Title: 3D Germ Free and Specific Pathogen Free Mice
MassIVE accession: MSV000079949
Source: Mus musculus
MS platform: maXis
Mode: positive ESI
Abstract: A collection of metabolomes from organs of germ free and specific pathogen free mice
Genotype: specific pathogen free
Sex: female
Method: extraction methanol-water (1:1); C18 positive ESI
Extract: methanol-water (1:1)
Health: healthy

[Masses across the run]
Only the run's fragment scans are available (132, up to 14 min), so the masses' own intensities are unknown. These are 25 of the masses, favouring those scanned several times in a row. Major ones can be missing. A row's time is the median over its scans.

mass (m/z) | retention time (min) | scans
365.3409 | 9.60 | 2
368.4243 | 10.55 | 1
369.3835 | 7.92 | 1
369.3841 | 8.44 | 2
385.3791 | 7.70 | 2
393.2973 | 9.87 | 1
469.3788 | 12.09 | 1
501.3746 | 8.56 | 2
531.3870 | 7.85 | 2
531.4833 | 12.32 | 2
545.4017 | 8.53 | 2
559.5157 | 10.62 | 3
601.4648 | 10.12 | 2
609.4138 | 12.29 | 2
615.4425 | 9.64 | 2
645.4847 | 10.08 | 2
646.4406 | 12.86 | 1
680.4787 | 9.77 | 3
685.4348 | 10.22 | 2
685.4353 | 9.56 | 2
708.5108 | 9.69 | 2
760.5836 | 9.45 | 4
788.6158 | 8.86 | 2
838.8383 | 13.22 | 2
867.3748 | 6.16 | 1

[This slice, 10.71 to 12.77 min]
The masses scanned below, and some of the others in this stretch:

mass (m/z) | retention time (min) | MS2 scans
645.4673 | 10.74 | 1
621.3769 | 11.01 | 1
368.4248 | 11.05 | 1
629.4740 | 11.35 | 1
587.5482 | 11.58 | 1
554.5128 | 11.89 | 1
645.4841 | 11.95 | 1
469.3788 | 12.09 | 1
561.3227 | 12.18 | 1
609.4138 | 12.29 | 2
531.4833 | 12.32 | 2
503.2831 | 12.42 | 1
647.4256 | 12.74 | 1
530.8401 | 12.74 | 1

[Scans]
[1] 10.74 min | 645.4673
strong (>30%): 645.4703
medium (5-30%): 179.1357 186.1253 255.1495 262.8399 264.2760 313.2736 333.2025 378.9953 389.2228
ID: Tentative composition C37H66NaO7+. A better scan would help confirm this.

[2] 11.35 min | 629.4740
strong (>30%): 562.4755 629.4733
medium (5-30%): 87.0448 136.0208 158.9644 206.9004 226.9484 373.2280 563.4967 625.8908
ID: Tentative composition C37H66NaO6+. This spectrum alone may not be enough to confirm it.

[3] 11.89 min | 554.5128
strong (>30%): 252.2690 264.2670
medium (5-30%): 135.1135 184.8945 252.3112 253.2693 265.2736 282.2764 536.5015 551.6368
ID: Probably Cer 34:1;O3, C34H67NO4, as [M+H]+.

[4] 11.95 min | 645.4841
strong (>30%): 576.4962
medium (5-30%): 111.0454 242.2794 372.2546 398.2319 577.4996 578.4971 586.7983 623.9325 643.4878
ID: Unknown.

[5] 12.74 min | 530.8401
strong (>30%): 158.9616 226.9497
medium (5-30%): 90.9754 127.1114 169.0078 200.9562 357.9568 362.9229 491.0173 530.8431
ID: Reads as inorganic or metal-containing ion.

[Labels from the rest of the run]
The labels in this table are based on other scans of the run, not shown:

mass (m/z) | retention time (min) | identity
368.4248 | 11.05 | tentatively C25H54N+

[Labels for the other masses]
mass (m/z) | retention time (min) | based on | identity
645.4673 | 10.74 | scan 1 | tentatively C37H66NaO7+
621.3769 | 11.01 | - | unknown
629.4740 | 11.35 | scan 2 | tentatively C37H66NaO6+
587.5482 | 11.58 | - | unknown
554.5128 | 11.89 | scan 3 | likely Cer 34:1;O3, C34H67NO4 [M+H]+
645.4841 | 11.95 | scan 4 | unknown
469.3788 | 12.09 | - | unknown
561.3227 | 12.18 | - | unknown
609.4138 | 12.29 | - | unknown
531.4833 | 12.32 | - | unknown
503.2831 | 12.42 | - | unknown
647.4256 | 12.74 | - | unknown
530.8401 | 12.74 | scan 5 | probably an inorganic or metal-containing ion